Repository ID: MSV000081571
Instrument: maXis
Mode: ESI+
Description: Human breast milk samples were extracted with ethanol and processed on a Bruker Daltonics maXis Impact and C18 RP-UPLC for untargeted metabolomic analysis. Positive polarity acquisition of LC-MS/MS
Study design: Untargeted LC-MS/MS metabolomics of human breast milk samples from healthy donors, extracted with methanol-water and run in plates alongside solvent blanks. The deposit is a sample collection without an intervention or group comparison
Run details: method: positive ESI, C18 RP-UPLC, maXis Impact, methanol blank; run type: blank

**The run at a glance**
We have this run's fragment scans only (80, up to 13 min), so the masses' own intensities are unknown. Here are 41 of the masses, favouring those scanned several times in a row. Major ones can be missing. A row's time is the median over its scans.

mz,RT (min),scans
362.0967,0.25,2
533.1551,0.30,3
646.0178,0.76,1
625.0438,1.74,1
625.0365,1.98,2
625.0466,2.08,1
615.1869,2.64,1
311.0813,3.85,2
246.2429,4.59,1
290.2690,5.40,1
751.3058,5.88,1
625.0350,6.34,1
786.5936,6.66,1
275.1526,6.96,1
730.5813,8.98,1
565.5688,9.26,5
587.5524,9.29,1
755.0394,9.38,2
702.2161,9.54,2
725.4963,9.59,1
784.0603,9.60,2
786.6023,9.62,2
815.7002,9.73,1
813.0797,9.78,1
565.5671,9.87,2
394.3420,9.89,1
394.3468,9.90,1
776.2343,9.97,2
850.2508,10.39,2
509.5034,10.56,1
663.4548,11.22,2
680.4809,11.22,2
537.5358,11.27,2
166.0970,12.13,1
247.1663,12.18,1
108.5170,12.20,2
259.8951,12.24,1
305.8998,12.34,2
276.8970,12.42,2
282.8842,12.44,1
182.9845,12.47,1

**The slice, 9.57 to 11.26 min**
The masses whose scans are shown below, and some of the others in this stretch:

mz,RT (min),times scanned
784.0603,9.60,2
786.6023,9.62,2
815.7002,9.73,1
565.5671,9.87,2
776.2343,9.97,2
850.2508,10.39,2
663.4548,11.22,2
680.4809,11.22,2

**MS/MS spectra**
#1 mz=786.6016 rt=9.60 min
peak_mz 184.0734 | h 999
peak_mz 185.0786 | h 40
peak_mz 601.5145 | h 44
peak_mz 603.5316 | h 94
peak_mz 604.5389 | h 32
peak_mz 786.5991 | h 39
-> Level 3: PC 36:2 | C44H84NO8P | [M+H]+.
Peak assignments: 184.0734: C5H15NO4P+ | 603.5316: C39H71O4+ | 786.5991: C44H85NO8P+ (precursor)

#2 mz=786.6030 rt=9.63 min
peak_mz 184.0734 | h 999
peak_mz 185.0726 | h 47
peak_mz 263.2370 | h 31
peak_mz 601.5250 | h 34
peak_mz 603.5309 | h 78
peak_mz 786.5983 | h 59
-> [M+H]+ of PC 36:2, C44H84NO8P (rule-based lipid annotation).
Peak assignments: 184.0734: C5H15NO4P+ | 786.5983: C44H85NO8P+ (precursor)

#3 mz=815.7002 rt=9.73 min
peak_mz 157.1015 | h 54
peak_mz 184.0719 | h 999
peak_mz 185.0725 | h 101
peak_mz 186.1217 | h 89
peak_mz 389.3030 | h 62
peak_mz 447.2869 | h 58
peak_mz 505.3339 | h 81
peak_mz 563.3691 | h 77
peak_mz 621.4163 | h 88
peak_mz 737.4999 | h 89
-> [M+H]+ of SM 42:1;O2, C47H95N2O6P (rule-based lipid annotation).
Peak assignments: 157.1015: C12H13+

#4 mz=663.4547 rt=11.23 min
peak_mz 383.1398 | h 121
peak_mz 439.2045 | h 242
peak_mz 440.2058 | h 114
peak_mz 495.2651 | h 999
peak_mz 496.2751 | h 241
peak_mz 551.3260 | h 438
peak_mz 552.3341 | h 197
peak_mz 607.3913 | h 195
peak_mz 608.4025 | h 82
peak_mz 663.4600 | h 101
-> Neutral formula C42H63O4P ([M+H]+); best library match Tris(2,4-di-tert-butylphenyl)phosphate, SMILES CC(C)(C)c1cc(C(C)(C)C)ccc1OP(=O)(Oc1ccc(C(C)(C)C)cc1C(C)(C)C)Oc1ccc(C(C)(C)C)cc1C(C)(C)C. Compound class: Organic acids and derivatives > Organic phosphoric acids and derivatives.
Peak assignments: 383.1398: C22H24O4P+ | 439.2045: C26H32O4P+ | 495.2651: C30H40O4P+ | 496.2751: C30H41O4P+• | 551.3260: C34H48O4P+ | 552.3341: C34H49O4P+• | 607.3913: C38H56O4P+ | 663.4600: C42H64O4P+ (precursor)

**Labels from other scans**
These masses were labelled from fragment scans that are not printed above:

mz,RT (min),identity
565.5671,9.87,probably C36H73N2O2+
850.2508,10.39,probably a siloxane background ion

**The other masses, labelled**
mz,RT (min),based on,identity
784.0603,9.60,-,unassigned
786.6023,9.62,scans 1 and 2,"PC 36:2, C44H84NO8P [M+H]+"
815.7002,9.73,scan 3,"SM 42:1;O2, C47H95N2O6P [M+H]+"
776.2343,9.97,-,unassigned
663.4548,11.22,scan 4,"putatively Tris(2,4-di-tert-butylphenyl)phosphate, C42H63O4P [M+H]+, usually a lab contaminant"
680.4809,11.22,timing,"probably [M+NH4]+ of the molecule that gives 663.4548 (putatively Tris(2,4-di-tert-butylphenyl)phosphate), usually a lab contaminant"

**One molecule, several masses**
- At 11.22 min, 2 masses probably come from one molecule, putatively Tris(2,4-di-tert-butylphenyl)phosphate (C42H63O4P), usually a lab contaminant: 663.4548 [M+H]+ and 680.4809 [M+NH4]+.